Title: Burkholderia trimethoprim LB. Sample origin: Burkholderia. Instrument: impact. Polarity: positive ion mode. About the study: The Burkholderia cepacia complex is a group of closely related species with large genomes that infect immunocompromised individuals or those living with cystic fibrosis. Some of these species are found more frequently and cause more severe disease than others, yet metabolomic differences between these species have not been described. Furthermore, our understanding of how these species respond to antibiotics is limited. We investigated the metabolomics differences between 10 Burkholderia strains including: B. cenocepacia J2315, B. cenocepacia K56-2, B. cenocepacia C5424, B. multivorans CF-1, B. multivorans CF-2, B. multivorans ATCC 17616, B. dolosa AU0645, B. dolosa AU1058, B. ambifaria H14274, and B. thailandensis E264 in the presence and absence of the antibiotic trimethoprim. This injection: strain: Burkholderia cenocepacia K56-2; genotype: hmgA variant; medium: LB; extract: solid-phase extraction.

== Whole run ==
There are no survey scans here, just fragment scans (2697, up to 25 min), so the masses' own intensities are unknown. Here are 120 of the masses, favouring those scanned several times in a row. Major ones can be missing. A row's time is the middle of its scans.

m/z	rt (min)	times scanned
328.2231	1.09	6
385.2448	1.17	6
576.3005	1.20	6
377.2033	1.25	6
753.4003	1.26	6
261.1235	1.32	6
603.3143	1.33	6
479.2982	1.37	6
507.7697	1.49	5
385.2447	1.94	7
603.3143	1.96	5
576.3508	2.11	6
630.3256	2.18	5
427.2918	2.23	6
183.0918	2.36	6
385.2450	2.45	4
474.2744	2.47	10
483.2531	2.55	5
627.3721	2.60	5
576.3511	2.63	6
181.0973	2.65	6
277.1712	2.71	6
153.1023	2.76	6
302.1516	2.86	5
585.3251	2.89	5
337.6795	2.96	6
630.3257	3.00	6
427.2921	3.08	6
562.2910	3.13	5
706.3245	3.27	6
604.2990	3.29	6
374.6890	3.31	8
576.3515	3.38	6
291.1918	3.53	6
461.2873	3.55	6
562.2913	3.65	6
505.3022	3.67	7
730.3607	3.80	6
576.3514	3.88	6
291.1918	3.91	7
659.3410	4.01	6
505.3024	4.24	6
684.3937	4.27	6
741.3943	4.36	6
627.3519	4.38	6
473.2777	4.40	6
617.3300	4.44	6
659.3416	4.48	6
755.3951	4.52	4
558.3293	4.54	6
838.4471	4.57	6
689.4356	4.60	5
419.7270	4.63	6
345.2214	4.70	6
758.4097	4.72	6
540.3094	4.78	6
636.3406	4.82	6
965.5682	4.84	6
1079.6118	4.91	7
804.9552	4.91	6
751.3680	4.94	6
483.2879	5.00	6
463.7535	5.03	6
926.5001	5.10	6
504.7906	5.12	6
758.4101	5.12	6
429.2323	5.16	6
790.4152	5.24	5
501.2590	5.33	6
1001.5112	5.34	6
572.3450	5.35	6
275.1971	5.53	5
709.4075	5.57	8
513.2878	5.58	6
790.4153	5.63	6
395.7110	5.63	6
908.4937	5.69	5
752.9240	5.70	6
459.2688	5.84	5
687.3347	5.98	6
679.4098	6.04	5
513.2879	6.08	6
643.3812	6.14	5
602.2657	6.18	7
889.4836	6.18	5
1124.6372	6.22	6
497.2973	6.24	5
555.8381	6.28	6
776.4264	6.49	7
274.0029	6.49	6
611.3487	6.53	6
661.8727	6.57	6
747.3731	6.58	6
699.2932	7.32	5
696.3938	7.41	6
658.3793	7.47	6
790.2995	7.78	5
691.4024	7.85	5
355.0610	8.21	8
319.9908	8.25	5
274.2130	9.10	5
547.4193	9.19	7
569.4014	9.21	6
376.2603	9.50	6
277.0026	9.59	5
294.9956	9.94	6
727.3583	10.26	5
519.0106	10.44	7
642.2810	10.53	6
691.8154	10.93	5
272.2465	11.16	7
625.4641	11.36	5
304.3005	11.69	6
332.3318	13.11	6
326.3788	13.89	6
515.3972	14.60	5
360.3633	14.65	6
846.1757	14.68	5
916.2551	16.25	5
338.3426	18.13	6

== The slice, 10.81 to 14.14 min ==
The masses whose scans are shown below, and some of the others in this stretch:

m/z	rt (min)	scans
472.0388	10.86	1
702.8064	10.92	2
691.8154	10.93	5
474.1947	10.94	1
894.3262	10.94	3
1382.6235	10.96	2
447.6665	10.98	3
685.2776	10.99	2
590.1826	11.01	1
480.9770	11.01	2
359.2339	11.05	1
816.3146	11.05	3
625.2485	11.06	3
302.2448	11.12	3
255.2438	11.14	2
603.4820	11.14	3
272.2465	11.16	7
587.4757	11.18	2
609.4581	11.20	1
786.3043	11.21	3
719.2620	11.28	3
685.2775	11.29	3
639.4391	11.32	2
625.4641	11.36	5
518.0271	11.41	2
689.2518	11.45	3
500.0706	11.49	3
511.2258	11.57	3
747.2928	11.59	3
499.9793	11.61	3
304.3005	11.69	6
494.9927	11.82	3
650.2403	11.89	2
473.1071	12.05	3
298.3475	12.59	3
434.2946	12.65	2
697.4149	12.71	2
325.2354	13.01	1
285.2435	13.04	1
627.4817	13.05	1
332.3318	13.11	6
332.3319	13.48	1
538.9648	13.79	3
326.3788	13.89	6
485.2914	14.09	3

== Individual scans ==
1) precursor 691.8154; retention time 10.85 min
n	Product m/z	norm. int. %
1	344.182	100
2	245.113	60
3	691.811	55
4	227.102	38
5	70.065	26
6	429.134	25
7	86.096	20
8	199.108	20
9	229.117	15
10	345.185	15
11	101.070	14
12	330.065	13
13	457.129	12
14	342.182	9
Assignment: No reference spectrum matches. Formula: undetermined. By mass alone: 101.070 C4H9N2O+, 86.096 C5H12N+, 70.065 C4H8N+. Commonly read as 86.096 (leucine or isoleucine immonium), 70.065 (proline immonium), though other structures fit.

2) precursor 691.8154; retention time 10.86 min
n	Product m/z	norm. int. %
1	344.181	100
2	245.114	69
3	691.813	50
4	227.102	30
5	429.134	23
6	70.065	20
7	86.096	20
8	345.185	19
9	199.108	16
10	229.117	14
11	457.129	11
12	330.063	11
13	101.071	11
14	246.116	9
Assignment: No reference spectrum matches. Formula: undetermined. By mass alone: 101.071 C4H9N2O+, 86.096 C5H12N+, 70.065 C4H8N+. Commonly read as 86.096 (leucine or isoleucine immonium), 70.065 (proline immonium), though other structures fit.

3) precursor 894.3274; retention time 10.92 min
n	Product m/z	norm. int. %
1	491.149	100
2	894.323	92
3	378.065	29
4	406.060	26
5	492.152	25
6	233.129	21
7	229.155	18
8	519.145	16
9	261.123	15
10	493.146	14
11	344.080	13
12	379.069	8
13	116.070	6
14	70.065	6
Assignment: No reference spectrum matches. Formula: undetermined. By mass alone: 116.070 C5H10NO2+, 70.065 C4H8N+.

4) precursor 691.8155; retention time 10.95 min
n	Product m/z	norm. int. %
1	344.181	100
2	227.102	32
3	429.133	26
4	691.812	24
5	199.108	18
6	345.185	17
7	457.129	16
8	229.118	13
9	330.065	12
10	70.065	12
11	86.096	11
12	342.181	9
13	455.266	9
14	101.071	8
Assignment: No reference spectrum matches. Formula: undetermined. By mass alone: 101.071 C4H9N2O+, 86.096 C5H12N+, 70.065 C4H8N+.

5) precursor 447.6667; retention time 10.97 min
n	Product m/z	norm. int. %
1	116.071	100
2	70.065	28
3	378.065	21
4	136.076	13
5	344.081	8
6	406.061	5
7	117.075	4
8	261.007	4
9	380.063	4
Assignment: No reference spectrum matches. Formula: undetermined. By mass alone: 136.076 C8H10NO+, 116.071 C5H10NO2+, 70.065 C4H8N+. Commonly read as 70.065 (proline immonium), though other structures fit.

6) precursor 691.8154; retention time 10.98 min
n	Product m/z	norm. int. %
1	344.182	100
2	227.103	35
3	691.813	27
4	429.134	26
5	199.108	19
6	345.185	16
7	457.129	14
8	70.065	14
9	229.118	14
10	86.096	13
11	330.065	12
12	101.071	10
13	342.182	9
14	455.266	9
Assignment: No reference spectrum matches. Formula: undetermined. By mass alone: 101.071 C4H9N2O+, 86.096 C5H12N+, 70.065 C4H8N+.

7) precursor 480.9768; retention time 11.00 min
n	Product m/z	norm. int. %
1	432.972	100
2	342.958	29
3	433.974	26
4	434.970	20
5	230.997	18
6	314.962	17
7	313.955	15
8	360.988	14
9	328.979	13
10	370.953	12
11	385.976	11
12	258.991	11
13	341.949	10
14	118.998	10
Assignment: Likely inorganic or metal-containing ion.

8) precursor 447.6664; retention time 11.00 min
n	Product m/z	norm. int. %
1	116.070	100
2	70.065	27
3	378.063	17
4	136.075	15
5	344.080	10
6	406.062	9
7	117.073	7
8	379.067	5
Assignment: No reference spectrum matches. Formula: undetermined. By mass alone: 116.070 C5H10NO2+, 70.065 C4H8N+. Commonly read as 70.065 (proline immonium), though other structures fit.

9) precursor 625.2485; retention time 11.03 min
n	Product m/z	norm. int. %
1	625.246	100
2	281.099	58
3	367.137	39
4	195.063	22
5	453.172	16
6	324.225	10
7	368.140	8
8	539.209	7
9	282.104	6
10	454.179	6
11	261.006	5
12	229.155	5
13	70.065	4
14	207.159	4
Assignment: Tentatively CC1CC(=O)OC(C)CC(=O)OC(C)CC(=O)OC(C)CC(=O)OC(C)CC(=O)OC(C)CC(=O)OC(C)CC(=O)O1 (C28H42O14, [M+Na]+).
Chance of each structure for C28H42O14 [M+Na]+:
CC1CC(=O)OC(C)CC(=O)OC(C)CC(=O)OC(C)CC(=O)OC(C)CC(=O)OC(C)CC(=O)OC(C)CC(=O)O1, p=58%
CCC1OC(=O)C(CC)OC(=O)C(CC)OC(=O)C(CC)OC(=O)C(CC)OC(=O)C(CC)OC(=O)C(CC)OC1=O, p=6%
none of these, p=36%
Peaks:
195.063: C8H12NaO4+
207.159: C10H23O4+
281.099: C12H18NaO6+
453.172: C20H30NaO10+
539.209: C24H36NaO12+
625.246: C28H42NaO14+ (precursor)

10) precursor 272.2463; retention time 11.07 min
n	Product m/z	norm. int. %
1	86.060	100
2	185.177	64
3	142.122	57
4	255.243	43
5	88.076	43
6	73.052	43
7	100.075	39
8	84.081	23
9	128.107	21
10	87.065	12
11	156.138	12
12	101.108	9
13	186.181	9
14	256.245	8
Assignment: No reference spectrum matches. Formula: undetermined. By mass alone: 101.108 C5H13N2+.

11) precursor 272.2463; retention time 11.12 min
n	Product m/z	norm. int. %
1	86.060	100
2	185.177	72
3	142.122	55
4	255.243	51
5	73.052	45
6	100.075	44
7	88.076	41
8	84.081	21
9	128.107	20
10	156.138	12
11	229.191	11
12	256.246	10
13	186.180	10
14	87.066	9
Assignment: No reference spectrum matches. Formula: undetermined.

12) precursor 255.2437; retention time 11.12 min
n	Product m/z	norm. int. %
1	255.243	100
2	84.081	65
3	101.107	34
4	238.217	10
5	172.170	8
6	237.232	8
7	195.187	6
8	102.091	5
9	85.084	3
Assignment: Composition C15H31N2O+; not identified further.
Peaks:
84.081: C5H10N+
101.107: C5H13N2+
102.091: C5H12NO+
172.170: C10H22NO+
237.232: C15H29N2+
238.217: C15H28NO+
255.243: C15H31N2O+ (precursor)

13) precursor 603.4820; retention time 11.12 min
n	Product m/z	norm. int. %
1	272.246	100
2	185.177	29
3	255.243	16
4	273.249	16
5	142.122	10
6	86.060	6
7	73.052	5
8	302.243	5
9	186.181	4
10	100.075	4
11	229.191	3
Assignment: Ion formula probably C30H63N6O6+.
Chance of each structure for C15H31N3O3 [2M+H]+:
CCCCCCCCCC(=O)NCC(C(C)C)[N+]([O-])=NO (in silico), p=21%
none of these, p=79%
Peaks:
86.060: C4H8NO+
142.122: C8H16NO+
255.243: C15H31N2O+
302.243: C15H32N3O3+

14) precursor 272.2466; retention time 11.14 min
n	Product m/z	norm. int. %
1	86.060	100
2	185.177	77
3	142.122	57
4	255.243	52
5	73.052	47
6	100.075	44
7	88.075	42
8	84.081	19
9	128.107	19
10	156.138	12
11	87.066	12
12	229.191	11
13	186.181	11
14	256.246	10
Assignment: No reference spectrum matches. Formula: undetermined.

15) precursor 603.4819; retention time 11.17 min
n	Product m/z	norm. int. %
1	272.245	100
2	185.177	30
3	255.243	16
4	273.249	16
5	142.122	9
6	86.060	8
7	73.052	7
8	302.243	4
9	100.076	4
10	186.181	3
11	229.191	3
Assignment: Ion formula probably C30H63N6O6+.
Chance of each structure for C15H31N3O3 [2M+H]+:
CCCCCCCCCC(=O)NCC(C(C)C)[N+]([O-])=NO (in silico), p=21%
none of these, p=79%
Peaks:
86.060: C4H8NO+
142.122: C8H16NO+
255.243: C15H31N2O+
302.243: C15H32N3O3+

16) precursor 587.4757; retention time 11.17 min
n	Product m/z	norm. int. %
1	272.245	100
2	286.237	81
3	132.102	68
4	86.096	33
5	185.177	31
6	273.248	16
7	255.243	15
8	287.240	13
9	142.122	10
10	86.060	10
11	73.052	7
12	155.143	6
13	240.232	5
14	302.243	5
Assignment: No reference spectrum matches. Formula: undetermined. By mass alone: 155.143 C10H19O+, 142.122 C8H16NO+, 132.102 C6H14NO2+, 86.096 C5H12N+, 86.060 C4H8NO+. Commonly read as 86.096 (leucine or isoleucine immonium), though other structures fit.

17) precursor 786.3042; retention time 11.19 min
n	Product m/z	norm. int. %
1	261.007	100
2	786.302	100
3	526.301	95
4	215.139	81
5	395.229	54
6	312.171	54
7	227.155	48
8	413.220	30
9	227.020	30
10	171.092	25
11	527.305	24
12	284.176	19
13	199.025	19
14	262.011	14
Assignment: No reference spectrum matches. Formula: undetermined. By mass alone: 171.092 C11H11N2+.

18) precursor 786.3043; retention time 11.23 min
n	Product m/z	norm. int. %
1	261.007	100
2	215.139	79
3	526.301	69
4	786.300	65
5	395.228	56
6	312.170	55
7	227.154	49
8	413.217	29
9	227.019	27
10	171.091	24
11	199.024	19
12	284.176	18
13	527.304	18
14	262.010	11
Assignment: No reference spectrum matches. Formula: undetermined. By mass alone: 171.091 C11H11N2+.

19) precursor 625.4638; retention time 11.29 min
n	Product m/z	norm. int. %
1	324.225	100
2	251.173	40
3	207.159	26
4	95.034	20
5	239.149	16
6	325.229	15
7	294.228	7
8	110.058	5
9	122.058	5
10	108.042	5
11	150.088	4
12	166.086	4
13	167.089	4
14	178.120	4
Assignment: Ion formula probably C30H62N6NaO6+.
Peaks:
108.042: C4H7NNaO+
122.058: C5H9NNaO+
150.088: C7H13NNaO+
207.159: C10H23O4+
251.173: C12H24N2NaO2+
324.225: C15H31N3NaO3+

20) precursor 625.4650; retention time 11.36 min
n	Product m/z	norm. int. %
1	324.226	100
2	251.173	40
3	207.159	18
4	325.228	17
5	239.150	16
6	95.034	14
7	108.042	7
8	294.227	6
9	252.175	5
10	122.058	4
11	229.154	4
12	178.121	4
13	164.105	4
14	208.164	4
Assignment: Ion formula probably C30H62N6NaO6+.
Peaks:
95.034: C2H7O4+
108.042: C4H7NNaO+
122.058: C5H9NNaO+
207.159: C10H23O4+
251.173: C12H24N2NaO2+
324.226: C15H31N3NaO3+

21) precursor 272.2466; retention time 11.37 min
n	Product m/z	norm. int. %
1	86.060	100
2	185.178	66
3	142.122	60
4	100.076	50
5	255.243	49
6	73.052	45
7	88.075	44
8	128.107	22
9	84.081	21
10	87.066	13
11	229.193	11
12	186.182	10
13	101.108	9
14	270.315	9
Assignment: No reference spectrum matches. Formula: undetermined. By mass alone: 101.108 C5H13N2+.

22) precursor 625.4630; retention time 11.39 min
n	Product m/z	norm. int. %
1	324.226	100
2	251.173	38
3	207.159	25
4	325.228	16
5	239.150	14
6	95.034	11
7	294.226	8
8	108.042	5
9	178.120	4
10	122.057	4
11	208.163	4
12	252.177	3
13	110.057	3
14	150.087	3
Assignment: Ion formula probably C30H62N6NaO6+.
Peaks:
95.034: C2H7O4+
108.042: C4H7NNaO+
207.159: C10H23O4+
251.173: C12H24N2NaO2+
324.226: C15H31N3NaO3+

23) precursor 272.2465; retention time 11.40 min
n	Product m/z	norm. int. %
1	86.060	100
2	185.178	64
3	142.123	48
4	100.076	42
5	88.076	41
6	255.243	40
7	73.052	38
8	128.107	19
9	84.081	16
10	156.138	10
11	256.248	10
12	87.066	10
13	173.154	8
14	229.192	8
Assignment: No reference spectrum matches. Formula: undetermined.

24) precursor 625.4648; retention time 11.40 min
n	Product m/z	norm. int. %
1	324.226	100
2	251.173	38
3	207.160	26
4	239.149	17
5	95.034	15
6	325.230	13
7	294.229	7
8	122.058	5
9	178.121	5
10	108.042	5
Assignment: Ion formula probably C30H62N6NaO6+.
Peaks:
95.034: C2H7O4+
108.042: C4H7NNaO+
122.058: C5H9NNaO+
207.160: C11H19N4+
251.173: C12H24N2NaO2+
294.229: C15H28N5O+

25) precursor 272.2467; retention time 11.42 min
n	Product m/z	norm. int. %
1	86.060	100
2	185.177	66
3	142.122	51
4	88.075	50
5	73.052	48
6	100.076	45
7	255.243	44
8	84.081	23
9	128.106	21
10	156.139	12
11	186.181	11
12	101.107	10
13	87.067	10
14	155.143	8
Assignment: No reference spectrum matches. Formula: undetermined.

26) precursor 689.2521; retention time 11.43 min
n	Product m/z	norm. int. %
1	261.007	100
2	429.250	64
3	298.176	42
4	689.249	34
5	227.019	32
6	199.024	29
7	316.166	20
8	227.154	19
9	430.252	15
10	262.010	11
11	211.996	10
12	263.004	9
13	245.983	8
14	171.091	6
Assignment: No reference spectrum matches. Formula candidates: C28H41N4O16+ 0.11. By mass alone: 171.091 C11H11N2+.

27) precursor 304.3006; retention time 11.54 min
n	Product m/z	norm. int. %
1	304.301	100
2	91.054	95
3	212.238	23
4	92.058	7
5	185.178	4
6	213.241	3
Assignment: [M]+ of C21H38N; probably Benzododecinium, CCCCCCCCCCCC[N+](C)(C)Cc1ccccc1 or a near isomer. Likely class: Benzene and substituted derivatives. This scan alone may not settle the call.
Peaks:
91.054: C7H7+
212.238: C14H30N+
304.301: C21H38N+ (precursor)

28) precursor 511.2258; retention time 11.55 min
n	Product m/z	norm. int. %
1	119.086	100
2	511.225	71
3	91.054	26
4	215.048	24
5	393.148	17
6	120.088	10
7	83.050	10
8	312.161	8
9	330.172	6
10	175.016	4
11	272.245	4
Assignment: Ion formula probably C29H36O6P+. This scan alone may not settle the call.
Peaks:
83.050: C5H7O+
91.054: C7H7+
119.086: C9H11+
175.016: C6H8O4P+
393.148: C27H21O3+
511.225: C29H36O6P+ (precursor)

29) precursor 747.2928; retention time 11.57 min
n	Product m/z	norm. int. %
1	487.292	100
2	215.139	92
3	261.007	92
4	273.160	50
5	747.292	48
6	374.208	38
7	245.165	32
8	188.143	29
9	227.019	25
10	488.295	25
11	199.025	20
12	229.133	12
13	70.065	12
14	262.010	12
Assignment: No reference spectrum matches. Formula: undetermined. By mass alone: 70.065 C4H8N+.

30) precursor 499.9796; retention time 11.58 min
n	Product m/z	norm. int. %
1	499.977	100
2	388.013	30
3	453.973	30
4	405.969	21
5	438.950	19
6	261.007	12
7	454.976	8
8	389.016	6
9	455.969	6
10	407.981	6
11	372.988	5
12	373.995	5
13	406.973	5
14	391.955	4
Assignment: Likely inorganic or metal-containing ion.

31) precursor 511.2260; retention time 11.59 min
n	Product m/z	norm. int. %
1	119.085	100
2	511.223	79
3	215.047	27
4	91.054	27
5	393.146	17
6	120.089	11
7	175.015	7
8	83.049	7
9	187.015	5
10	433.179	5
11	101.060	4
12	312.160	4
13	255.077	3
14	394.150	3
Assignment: Ion formula probably C29H36O6P+.
Chance of each structure for C29H35O6P [M+H]+:
CC(C)(c1ccccc1)c1ccc(OP2(=O)OCC(CO)(CO)CO2)c(C(C)(C)c2ccccc2)c1 (in silico), p=10%
none of these, p=90%
Peaks:
83.049: C5H7O+
91.054: C7H7+
119.085: C9H11+
175.015: C6H8O4P+
187.015: C7H8O4P+
215.047: C9H12O4P+
393.146: C20H26O6P+
511.223: C29H36O6P+ (precursor)

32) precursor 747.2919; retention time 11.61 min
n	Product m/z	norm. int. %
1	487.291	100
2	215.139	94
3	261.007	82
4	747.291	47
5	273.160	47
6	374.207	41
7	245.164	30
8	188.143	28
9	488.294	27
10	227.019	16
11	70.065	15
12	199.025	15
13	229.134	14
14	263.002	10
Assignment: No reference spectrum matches. Formula: undetermined. By mass alone: 70.065 C4H8N+. Commonly read as 70.065 (proline immonium), though other structures fit.

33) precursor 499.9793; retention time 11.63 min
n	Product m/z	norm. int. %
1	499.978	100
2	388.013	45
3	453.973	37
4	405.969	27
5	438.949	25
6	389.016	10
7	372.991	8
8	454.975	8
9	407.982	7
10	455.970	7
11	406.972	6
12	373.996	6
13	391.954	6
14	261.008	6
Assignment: Likely inorganic or metal-containing ion.

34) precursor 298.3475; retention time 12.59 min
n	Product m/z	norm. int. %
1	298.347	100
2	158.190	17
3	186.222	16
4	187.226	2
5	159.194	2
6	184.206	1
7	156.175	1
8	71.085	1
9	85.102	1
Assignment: Composition C20H44N+; not identified further.
Peaks:
71.085: C5H11+
85.102: C6H13+
156.175: C10H22N+
158.190: C10H24N+
184.206: C12H26N+
186.222: C12H28N+
298.347: C20H44N+ (precursor)

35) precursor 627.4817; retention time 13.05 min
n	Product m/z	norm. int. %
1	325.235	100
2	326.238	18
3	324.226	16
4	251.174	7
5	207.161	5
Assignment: Composition C34H68NaO8+; not identified further.
Peaks:
325.235: C17H34NaO4+

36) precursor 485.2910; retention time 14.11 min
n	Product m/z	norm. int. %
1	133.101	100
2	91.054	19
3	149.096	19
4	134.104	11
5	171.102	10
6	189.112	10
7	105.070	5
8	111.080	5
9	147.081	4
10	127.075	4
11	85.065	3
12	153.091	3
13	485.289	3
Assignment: C29H40O6, [M+H]+: CCCc1ccc(C2OC(C(O)CO)C3OC(c4ccc(CCC)cc4)OC(CCC)C3O2)cc1 or an isomer (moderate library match).
Peaks:
91.054: C7H7+
105.070: C8H9+
111.080: C7H11O+
133.101: C10H13+
147.081: C10H11O+
149.096: C10H13O+
153.091: C9H13O2+
485.289: C29H41O6+ (precursor)

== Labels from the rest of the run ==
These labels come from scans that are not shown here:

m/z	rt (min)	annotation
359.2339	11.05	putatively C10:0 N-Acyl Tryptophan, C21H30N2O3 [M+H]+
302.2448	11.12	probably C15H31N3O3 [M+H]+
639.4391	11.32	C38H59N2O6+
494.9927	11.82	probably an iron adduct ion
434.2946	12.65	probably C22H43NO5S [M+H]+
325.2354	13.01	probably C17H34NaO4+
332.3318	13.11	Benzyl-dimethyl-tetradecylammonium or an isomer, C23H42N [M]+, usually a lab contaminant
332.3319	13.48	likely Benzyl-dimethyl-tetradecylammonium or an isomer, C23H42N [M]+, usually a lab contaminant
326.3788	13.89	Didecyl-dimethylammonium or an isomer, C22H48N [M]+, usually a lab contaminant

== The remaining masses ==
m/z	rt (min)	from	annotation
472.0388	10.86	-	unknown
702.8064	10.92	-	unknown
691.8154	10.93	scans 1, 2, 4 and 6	unknown
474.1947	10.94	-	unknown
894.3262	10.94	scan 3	unknown
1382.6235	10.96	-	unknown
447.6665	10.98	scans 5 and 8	unknown
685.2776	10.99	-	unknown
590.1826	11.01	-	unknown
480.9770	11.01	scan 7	probably an inorganic or metal-containing ion
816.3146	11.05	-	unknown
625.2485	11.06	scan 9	tentatively CC1CC(=O)OC(C)CC(=O)OC(C)CC(=O)OC(C)CC(=O)OC(C)CC(=O)OC(C)CC(=O)OC(C)CC(=O)O1, C28H42O14 [M+Na]+, usually a lab contaminant
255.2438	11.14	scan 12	C15H31N2O+
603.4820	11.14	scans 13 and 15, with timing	probably [2M+H]+ of the molecule that gives 302.2448 (C15H31N3O3)
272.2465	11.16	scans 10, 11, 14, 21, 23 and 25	unknown
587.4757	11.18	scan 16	unknown
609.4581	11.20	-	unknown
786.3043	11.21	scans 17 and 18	unknown
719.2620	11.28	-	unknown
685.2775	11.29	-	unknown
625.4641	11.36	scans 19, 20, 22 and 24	tentatively C30H62N6NaO6+
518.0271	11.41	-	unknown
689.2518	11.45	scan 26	unknown
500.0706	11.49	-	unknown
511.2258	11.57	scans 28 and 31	tentatively C29H36O6P+
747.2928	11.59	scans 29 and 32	unknown
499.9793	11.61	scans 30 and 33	probably an inorganic or metal-containing ion
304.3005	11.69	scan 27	likely Benzododecinium or an isomer, C21H38N [M]+, usually a lab contaminant
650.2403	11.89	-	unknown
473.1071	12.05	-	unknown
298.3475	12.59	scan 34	C20H44N+
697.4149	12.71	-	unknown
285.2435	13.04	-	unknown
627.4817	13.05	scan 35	C34H68NaO8+
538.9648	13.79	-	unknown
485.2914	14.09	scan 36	tentatively CCCc1ccc(C2OC(C(O)CO)C3OC(c4ccc(CCC)cc4)OC(CCC)C3O2)cc1 or an isomer, C29H40O6 [M+H]+

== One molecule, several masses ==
- At 11.12 min, 2 masses probably come from one molecule, C15H31N3O3: 302.2448 [M+H]+ and 603.4820 [2M+H]+.